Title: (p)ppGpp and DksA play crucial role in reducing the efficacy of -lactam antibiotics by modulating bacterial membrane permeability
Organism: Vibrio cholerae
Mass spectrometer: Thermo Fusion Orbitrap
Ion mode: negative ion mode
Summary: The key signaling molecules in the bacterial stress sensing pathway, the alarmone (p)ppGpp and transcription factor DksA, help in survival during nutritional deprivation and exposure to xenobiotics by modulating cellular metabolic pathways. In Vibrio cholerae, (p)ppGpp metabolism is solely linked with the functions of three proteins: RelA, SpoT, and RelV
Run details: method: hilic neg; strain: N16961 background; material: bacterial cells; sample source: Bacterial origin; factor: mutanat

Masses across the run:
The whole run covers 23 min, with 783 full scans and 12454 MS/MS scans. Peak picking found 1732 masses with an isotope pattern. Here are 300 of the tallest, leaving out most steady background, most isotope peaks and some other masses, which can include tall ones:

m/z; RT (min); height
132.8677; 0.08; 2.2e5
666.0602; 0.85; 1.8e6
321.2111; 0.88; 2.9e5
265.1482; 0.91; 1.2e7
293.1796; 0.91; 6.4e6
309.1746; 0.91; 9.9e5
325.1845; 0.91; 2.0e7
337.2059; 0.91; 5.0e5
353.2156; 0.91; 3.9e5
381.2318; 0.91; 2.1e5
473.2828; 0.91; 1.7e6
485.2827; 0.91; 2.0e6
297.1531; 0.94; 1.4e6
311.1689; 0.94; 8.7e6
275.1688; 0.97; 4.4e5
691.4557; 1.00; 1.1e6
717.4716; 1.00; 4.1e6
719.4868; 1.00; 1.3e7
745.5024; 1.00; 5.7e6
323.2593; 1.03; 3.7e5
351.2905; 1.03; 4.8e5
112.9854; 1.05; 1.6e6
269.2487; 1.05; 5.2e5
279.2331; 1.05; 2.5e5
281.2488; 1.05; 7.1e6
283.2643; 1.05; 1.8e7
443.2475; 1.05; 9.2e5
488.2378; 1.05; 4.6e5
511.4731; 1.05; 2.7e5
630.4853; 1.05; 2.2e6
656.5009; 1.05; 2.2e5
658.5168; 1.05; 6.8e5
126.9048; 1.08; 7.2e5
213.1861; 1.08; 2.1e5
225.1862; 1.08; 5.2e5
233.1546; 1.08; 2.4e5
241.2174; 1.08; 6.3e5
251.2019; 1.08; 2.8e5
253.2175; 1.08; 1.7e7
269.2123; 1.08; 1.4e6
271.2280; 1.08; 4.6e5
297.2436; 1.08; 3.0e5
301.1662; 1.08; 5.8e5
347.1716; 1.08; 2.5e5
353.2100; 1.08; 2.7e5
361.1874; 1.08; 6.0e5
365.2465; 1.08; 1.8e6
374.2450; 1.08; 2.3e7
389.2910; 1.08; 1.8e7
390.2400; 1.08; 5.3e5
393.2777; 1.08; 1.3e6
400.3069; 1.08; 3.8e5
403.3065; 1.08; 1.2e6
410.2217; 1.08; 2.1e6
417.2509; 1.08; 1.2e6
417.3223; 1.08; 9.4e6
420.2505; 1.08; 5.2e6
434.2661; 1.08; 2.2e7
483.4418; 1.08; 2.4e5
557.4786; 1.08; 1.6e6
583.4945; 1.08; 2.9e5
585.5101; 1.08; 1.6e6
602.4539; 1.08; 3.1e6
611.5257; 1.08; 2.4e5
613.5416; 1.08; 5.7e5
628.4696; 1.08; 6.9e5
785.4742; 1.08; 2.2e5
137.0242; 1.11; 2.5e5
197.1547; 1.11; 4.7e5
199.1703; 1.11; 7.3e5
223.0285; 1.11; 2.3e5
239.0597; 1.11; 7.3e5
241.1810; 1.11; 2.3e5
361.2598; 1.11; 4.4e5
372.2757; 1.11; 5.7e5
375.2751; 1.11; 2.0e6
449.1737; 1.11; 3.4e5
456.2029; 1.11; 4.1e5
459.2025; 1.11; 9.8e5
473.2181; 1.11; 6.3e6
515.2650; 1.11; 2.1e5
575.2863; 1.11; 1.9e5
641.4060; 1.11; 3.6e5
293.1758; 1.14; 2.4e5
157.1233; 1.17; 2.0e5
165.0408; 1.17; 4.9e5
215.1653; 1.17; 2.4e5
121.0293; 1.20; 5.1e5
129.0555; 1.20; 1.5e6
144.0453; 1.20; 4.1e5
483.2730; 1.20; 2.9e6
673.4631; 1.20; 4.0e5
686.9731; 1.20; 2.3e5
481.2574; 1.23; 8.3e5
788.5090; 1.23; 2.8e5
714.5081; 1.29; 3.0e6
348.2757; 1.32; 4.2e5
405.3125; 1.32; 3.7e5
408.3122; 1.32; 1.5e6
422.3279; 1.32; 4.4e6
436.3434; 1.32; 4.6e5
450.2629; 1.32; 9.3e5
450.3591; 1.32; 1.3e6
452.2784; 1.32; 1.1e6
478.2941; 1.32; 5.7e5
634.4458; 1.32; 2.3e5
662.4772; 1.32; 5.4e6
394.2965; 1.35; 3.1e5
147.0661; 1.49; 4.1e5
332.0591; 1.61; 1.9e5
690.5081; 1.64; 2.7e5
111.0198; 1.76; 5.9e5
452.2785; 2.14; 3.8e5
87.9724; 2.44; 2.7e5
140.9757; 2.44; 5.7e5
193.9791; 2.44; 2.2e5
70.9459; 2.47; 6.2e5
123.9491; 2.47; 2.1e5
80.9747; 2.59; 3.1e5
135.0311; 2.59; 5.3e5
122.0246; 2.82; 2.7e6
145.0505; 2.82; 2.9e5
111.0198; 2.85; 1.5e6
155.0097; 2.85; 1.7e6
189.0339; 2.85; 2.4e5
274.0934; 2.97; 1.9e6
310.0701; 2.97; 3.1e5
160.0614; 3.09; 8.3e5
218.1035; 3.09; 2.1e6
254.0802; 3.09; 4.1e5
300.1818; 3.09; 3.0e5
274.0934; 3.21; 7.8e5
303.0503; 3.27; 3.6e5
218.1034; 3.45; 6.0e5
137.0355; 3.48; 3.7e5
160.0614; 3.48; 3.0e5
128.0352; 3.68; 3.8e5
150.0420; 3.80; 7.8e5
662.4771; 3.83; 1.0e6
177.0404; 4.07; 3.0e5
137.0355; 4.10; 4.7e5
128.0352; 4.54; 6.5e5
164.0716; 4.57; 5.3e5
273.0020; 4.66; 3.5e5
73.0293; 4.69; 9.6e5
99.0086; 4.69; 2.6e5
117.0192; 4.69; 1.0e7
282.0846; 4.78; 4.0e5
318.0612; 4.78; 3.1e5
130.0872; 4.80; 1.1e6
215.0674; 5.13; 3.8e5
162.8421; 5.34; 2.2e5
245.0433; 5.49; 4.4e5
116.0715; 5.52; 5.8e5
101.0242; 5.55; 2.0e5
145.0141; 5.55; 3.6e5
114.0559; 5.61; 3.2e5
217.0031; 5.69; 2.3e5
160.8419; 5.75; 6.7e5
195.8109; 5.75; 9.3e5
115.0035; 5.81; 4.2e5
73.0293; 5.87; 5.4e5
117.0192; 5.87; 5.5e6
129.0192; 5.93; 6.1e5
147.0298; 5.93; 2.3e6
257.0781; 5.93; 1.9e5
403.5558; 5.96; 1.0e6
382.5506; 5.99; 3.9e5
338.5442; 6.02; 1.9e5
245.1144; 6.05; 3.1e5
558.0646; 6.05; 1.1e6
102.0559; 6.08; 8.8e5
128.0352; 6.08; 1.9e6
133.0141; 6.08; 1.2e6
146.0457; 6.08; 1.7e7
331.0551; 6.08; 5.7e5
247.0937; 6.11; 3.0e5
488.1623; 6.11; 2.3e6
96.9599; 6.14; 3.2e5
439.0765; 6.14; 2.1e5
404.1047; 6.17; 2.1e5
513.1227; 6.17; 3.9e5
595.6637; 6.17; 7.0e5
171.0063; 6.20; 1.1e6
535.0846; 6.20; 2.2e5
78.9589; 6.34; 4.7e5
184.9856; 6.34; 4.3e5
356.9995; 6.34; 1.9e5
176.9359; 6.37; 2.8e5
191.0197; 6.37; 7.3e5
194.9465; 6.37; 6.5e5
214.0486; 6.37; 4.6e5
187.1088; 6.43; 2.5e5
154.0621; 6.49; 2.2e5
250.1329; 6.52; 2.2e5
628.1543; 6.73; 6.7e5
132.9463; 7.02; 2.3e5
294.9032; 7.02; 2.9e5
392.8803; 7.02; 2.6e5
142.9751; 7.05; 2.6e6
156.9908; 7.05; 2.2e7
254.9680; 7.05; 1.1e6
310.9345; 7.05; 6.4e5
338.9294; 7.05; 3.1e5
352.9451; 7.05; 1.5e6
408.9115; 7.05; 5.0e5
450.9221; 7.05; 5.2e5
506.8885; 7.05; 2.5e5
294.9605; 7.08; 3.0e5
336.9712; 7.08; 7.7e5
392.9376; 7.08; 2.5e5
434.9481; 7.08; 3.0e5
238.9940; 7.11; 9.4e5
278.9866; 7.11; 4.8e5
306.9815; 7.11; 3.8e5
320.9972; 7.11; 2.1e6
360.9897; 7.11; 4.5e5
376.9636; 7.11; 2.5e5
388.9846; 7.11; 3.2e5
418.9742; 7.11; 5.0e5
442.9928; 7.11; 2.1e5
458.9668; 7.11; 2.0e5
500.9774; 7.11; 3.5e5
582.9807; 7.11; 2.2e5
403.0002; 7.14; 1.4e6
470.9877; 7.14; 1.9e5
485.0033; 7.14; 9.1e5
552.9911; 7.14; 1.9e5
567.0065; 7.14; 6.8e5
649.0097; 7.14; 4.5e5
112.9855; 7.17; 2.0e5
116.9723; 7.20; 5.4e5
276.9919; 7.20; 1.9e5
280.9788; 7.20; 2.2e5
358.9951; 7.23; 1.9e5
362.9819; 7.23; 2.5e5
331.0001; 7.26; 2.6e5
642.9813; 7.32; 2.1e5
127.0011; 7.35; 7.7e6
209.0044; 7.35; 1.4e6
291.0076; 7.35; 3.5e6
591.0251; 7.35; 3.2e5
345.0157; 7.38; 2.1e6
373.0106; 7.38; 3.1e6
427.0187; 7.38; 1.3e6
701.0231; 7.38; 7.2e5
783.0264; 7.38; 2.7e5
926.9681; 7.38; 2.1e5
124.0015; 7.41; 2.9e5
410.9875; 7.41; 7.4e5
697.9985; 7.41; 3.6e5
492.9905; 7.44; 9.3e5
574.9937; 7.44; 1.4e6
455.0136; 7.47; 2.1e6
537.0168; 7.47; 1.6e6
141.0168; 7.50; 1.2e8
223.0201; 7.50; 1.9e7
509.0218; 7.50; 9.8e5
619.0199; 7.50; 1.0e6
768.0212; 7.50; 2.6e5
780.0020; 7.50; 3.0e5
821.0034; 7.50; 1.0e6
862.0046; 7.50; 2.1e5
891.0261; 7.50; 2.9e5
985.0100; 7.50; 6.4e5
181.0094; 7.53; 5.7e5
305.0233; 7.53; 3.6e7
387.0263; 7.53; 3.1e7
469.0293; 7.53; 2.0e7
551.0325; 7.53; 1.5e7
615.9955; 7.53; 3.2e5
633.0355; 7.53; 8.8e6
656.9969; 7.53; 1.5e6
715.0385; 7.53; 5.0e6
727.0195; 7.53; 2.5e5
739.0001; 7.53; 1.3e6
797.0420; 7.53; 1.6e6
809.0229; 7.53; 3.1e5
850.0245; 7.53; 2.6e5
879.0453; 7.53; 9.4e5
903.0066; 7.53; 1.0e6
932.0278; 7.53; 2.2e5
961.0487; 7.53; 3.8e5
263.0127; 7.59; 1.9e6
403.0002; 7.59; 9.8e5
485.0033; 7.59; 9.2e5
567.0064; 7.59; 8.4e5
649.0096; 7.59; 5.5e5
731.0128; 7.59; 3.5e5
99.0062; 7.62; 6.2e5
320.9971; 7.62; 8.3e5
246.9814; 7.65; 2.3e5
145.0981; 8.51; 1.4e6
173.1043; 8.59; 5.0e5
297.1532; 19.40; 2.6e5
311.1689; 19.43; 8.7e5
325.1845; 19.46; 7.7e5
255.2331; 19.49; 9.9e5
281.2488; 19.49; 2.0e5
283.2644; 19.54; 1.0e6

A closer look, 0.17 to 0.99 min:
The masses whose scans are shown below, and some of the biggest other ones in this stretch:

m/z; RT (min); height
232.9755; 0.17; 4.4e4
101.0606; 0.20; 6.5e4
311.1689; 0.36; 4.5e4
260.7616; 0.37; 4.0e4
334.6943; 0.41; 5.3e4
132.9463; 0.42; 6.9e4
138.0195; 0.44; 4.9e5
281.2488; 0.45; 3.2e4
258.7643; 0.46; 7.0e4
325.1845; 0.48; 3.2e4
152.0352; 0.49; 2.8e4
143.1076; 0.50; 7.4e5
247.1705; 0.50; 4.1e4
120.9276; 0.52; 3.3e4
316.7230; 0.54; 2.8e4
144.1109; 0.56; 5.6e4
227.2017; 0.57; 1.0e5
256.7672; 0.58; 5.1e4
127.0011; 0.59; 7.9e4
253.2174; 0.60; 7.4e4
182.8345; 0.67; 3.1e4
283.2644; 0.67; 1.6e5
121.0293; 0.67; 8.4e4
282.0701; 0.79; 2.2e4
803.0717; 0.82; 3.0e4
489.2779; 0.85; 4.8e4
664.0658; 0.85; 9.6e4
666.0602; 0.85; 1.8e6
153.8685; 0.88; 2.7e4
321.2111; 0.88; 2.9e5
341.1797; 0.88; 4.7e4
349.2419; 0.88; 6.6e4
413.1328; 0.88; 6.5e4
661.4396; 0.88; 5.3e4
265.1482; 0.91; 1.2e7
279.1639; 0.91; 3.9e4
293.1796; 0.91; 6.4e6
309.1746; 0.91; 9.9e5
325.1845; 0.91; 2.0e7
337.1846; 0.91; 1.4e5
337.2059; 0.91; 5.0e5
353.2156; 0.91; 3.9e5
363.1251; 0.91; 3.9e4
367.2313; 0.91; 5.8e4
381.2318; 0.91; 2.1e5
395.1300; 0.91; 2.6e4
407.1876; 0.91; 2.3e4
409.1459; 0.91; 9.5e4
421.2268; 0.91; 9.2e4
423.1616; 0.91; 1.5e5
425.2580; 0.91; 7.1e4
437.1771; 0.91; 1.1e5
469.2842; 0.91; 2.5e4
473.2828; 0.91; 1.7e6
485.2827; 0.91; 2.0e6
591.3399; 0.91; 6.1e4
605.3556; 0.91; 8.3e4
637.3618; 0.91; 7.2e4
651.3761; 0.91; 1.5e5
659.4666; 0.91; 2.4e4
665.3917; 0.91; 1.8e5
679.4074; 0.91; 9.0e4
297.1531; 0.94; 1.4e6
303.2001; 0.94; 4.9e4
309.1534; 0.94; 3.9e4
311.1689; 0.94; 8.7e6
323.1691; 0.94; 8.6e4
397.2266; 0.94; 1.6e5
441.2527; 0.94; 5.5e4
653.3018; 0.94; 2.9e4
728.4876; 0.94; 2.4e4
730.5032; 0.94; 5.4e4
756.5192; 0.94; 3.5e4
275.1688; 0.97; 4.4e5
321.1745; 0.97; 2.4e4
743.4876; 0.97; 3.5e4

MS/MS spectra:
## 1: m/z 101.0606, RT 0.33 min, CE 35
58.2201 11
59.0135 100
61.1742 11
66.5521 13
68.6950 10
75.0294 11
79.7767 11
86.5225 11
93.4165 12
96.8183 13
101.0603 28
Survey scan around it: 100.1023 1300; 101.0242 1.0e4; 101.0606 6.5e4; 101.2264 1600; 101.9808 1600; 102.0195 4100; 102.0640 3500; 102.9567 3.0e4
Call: Ion formula probably C5H9O2-.

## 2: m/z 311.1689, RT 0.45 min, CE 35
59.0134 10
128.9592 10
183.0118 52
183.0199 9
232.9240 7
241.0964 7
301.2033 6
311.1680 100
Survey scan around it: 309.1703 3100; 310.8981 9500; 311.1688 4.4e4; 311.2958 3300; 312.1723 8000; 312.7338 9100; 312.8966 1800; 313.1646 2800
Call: Ion C17H27O3S-, likely [M-H]- of C17H28O3S; structure open. (p = 0.93). Likely class: Benzene and substituted derivatives. This scan alone may not settle the call.
Annotated peaks:
- 311.1680 precursor
- 183.0118 C8H7O3S-
- 59.0134 C2H3O2-
Chance of each structure for C17H28O3S [M-H]-:
- 0.12 4-undecan-3-ylbenzenesulfonic acid, CCCCCCCCC(CC)c1ccc(S(=O)(=O)O)cc1
- 0.10 4-undecan-6-ylbenzenesulfonic acid, CCCCCC(CCCCC)c1ccc(S(=O)(=O)O)cc1
- 0.06 C11-LAS, CCCCCCC(CCCC)c1ccc(S(=O)(=O)O)cc1
- 0.06 4-undecan-2-ylbenzenesulfonic acid, CCCCCCCCCC(C)c1ccc(S(=O)(=O)O)cc1
- 0.66 something else

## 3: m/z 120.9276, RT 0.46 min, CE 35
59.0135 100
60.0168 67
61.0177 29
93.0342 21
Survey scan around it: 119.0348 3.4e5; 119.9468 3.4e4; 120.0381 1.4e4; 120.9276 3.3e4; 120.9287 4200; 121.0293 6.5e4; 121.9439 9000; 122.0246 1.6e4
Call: Formula: undetermined. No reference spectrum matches. The spectrum may be mixed.

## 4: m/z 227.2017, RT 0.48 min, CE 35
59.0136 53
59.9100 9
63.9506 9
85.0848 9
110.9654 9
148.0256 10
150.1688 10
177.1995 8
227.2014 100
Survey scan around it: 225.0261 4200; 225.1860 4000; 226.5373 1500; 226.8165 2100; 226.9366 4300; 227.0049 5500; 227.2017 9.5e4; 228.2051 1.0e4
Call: The ion is C14H27O2-.

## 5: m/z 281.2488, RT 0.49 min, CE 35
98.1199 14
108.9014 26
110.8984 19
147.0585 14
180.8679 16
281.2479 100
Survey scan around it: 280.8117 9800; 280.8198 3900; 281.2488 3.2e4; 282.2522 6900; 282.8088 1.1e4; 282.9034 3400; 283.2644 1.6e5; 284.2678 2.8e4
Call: Ion formula probably C18H33O2-. This scan alone may not settle the call.

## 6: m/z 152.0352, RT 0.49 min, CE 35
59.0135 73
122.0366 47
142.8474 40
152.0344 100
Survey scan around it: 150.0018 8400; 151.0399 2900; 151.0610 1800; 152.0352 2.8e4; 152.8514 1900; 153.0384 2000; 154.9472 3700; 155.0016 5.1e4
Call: Ion C7H6NO3-, likely [M-H]- of C7H7NO3; structure open.

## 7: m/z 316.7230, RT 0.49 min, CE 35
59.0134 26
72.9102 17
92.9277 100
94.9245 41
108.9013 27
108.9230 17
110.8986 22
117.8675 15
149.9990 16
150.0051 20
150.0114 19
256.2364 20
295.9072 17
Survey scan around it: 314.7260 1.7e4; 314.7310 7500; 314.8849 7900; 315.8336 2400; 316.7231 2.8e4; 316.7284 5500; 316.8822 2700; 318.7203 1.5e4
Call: Likely inorganic or metal-containing ion. (p = 0.80)

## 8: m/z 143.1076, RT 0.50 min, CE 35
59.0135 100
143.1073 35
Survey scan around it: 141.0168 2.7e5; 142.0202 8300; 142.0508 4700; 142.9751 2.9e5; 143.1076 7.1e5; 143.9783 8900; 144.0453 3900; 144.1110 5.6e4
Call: Ion C8H15O2-, likely [M-H]- of C8H16O2; structure open. (p = 0.73).
Annotated peaks:
- 143.1073 precursor
- 59.0135 C2H3O2- (C6H12 lost)
Chance of each structure for C8H16O2 [M-H]-:
- 0.25 Hexyl acetate, CCCCCCOC(C)=O
- 0.75 something else

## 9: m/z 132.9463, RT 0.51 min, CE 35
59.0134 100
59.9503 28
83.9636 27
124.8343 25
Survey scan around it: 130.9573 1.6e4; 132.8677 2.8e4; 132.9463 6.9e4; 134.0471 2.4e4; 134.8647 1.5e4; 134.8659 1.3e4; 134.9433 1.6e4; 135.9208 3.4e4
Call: Likely inorganic or metal-containing ion. (p = 0.65)

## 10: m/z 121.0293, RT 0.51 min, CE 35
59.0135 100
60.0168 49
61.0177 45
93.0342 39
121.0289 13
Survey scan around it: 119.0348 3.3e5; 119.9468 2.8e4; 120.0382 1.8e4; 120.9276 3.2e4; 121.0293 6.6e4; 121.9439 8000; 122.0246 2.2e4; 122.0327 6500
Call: Ion C7H5O2-, likely [M-H]- of C7H6O2; structure open.

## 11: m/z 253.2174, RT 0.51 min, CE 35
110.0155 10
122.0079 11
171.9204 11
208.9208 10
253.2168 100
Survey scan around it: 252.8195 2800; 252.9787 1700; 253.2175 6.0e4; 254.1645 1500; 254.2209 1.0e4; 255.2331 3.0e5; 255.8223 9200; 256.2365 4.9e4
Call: Ion formula probably C16H29O2-. This scan alone may not settle the call.

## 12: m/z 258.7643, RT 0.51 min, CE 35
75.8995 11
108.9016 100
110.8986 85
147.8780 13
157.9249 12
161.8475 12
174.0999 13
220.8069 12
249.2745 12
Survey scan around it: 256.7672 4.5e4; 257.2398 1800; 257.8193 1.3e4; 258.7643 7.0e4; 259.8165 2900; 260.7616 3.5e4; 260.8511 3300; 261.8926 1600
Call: Likely inorganic or metal-containing ion. (p = 0.65)

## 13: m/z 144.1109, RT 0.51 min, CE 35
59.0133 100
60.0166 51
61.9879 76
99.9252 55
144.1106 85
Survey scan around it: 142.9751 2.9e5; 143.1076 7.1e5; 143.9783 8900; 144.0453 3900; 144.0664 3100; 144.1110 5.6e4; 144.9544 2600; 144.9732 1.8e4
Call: The ion is C8H15O2-. What was isolated is the M+1 isotope of that ion.

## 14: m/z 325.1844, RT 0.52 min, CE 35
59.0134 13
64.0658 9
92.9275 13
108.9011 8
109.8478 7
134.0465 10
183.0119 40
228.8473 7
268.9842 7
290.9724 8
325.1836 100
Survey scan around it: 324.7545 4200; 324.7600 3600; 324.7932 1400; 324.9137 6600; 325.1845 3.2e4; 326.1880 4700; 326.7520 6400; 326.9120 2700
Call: Ion formula probably C18H29O3S-. This scan alone may not settle the call.

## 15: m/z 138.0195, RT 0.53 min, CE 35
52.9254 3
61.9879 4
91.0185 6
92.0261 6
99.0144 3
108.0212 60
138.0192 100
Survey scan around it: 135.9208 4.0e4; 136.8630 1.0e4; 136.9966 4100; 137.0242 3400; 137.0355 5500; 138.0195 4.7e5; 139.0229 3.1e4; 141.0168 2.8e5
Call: Ion C6H4NO3-, likely [M-H]- of C6H5NO3; structure open.

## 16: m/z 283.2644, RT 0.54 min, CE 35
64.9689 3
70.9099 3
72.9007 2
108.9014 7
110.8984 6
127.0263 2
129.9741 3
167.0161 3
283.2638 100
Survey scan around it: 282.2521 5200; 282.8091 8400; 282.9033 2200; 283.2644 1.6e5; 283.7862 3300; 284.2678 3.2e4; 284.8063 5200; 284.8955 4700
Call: Ion formula probably C18H35O2-.

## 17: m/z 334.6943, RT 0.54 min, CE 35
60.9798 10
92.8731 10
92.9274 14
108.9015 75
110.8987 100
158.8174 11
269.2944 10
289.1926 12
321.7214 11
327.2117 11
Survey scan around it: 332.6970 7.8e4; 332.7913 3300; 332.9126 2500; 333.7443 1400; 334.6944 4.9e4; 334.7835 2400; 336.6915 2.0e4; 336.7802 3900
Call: Likely inorganic or metal-containing ion. (p = 0.80)

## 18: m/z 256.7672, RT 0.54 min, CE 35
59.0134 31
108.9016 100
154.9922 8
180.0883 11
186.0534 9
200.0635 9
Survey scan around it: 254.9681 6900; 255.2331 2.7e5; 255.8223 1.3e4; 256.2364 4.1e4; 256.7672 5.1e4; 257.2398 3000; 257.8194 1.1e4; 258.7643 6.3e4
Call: Likely inorganic or metal-containing ion. This scan alone may not settle the call. (p = 0.78)

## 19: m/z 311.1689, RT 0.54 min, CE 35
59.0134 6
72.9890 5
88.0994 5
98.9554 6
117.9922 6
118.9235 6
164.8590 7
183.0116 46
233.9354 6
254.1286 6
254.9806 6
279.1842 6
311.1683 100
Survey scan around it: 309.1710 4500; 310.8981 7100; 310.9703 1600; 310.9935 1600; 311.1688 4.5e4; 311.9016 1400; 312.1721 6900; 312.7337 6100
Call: Ion formula probably C17H27O3S-. This scan alone may not settle the call.

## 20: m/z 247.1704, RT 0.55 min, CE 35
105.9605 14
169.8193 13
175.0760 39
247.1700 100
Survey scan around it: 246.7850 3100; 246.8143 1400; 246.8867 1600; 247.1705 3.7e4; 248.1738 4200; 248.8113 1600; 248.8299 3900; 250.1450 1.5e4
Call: Ion formula probably C16H23O2-. (p = 0.86).
Annotated peaks:
- 247.1700 precursor
- 175.0760 C11H11O2- (C5H12 lost)

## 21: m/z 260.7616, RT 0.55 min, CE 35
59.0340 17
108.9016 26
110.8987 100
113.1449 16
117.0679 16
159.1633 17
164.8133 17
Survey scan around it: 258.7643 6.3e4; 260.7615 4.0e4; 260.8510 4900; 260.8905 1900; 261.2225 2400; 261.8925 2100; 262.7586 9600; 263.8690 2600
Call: Likely inorganic or metal-containing ion. This scan alone may not settle the call. (p = 0.78)

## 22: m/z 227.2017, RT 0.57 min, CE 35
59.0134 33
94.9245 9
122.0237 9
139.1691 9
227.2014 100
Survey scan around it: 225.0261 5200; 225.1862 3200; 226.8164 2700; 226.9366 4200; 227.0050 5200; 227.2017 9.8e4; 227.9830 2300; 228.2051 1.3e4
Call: Ion C14H27O2-, likely [M-H]- of C14H28O2; structure open. (p = 0.74).
Annotated peaks:
- 227.2014 precursor
- 59.0134 C2H3O2-
Chance of each structure for C14H28O2 [M-H]-:
- 0.15 Dodecyl acetate, CCCCCCCCCCCCOC(C)=O
- 0.85 something else

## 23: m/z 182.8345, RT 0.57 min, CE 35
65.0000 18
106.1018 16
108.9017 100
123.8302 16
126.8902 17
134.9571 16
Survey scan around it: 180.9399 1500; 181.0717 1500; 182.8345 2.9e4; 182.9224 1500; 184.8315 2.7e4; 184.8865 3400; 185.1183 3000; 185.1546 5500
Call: Likely inorganic or metal-containing ion. (p = 0.65)

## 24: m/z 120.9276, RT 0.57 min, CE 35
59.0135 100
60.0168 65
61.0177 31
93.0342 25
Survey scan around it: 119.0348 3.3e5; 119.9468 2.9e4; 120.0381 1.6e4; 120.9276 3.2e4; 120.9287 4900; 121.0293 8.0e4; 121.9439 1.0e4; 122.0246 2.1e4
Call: Formula: undetermined. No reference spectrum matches. The spectrum may be mixed.

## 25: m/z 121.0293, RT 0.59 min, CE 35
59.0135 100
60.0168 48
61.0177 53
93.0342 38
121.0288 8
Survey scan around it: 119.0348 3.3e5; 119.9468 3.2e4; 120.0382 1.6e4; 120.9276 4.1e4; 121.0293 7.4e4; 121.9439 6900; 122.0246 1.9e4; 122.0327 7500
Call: Ion C7H5O2-, likely [M-H]- of C7H6O2; structure open.

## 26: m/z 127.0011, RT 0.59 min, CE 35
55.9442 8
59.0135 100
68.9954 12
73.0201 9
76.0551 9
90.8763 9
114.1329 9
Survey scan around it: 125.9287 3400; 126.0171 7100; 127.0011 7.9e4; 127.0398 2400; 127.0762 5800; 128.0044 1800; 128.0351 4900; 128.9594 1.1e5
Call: Ion formula probably C3H2F3O2-. This scan alone may not settle the call. Much of the strong signal is not assigned to this ion.

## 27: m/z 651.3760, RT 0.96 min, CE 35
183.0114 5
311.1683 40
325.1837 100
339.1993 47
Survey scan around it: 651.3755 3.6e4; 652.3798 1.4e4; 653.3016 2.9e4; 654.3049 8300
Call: The ion is C36H59O6S2-. (p = 0.94). Likely class: Benzene and substituted derivatives. This ion alone may not settle the call.
Annotated peaks:
- 339.1993 C19H31O3S-
- 325.1837 C18H29O3S-
- 311.1683 C17H27O3S-
- 183.0114 C8H7O3S-

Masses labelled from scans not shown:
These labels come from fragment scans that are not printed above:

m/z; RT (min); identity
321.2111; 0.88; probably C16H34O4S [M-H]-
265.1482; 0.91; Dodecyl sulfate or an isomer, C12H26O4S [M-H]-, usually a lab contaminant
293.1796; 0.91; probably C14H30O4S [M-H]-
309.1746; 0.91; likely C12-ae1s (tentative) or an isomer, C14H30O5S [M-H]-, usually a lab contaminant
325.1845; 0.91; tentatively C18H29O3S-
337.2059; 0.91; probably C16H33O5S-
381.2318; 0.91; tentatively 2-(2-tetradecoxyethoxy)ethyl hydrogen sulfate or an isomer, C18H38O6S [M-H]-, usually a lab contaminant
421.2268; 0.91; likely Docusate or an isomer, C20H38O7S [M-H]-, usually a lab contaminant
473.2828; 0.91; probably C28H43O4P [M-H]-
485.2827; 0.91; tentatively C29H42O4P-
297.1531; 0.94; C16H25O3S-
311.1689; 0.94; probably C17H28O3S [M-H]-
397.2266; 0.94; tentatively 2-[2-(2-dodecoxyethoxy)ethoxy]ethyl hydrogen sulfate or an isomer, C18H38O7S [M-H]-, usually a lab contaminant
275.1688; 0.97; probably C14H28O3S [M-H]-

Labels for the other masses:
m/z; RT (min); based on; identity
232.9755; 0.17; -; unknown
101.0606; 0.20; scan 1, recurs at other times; tentatively C5H9O2- (perhaps background, or a peak's tail)
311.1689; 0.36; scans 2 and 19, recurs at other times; probably C17H28O3S [M-H]- (perhaps background, or a peak's tail)
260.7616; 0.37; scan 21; probably an inorganic or metal-containing ion
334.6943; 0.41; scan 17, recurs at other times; probably an inorganic or metal-containing ion (perhaps background, or a peak's tail)
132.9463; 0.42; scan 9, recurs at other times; probably an inorganic or metal-containing ion (perhaps background, or a peak's tail)
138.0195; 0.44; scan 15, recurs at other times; probably C6H5NO3 [M-H]- (perhaps background, or a peak's tail)
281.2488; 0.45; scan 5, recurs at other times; tentatively C18H33O2- (perhaps background, or a peak's tail)
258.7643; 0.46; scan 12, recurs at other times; probably an inorganic or metal-containing ion (perhaps background, or a peak's tail)
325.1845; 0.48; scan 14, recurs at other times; tentatively C18H29O3S- (perhaps background, or a peak's tail)
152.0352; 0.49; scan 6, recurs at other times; probably C7H7NO3 [M-H]- (perhaps background, or a peak's tail)
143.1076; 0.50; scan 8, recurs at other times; probably C8H16O2 [M-H]- (perhaps background, or a peak's tail)
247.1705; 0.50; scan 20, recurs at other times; tentatively C16H23O2- (perhaps background, or a peak's tail)
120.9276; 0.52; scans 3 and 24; unknown
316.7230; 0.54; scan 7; probably an inorganic or metal-containing ion
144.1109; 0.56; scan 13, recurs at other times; perhaps an isotope peak of C8H15O2- (perhaps background, or a peak's tail)
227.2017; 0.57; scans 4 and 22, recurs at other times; probably C14H28O2 [M-H]- (perhaps background, or a peak's tail)
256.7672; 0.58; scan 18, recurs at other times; probably an inorganic or metal-containing ion (perhaps background, or a peak's tail)
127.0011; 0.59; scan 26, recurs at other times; tentatively C3H2F3O2- (the spectrum may be mixed) (perhaps background, or a peak's tail)
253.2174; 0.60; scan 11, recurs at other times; tentatively C16H29O2- (perhaps background, or a peak's tail)
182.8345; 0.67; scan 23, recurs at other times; probably an inorganic or metal-containing ion (perhaps background, or a peak's tail)
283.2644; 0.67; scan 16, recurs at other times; tentatively C18H35O2- (perhaps background, or a peak's tail)
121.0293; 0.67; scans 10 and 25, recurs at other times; probably C7H6O2 [M-H]- (perhaps background, or a peak's tail)
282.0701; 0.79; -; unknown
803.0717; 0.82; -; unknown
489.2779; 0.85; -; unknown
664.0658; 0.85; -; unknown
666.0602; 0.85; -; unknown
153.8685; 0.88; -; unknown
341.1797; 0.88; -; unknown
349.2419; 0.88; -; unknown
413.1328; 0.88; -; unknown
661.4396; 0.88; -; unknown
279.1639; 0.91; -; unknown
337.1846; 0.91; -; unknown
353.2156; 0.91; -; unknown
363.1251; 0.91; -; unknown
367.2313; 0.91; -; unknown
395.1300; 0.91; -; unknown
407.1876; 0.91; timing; probably [M-H+CH3COONa]- of the molecule that gives 325.1845 (tentatively C18H30O3S)
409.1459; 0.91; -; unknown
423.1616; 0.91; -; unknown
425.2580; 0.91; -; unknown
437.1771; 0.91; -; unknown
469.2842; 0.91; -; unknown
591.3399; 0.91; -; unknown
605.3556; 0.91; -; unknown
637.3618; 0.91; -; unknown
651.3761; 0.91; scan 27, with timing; probably [2M-H]- of the molecule that gives 325.1845 (tentatively C18H30O3S)
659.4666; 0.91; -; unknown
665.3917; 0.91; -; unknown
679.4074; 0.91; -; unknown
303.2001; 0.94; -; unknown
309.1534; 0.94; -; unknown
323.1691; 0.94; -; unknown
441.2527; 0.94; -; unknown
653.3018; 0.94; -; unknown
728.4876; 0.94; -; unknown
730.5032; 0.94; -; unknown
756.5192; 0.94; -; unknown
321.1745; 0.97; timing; probably [M+HCOO]- of the molecule that gives 275.1688 (C14H28O3S)
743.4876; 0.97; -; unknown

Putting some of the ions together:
- At 0.91 min, 3 masses probably come from one molecule, C18H30O3S: 325.1845 [M-H]-, 407.1876 [M-H+CH3COONa]- and 651.3761 [2M-H]-.
- At 0.97 min, 2 masses probably come from one molecule, C14H28O3S: 275.1688 [M-H]- and 321.1745 [M+HCOO]-.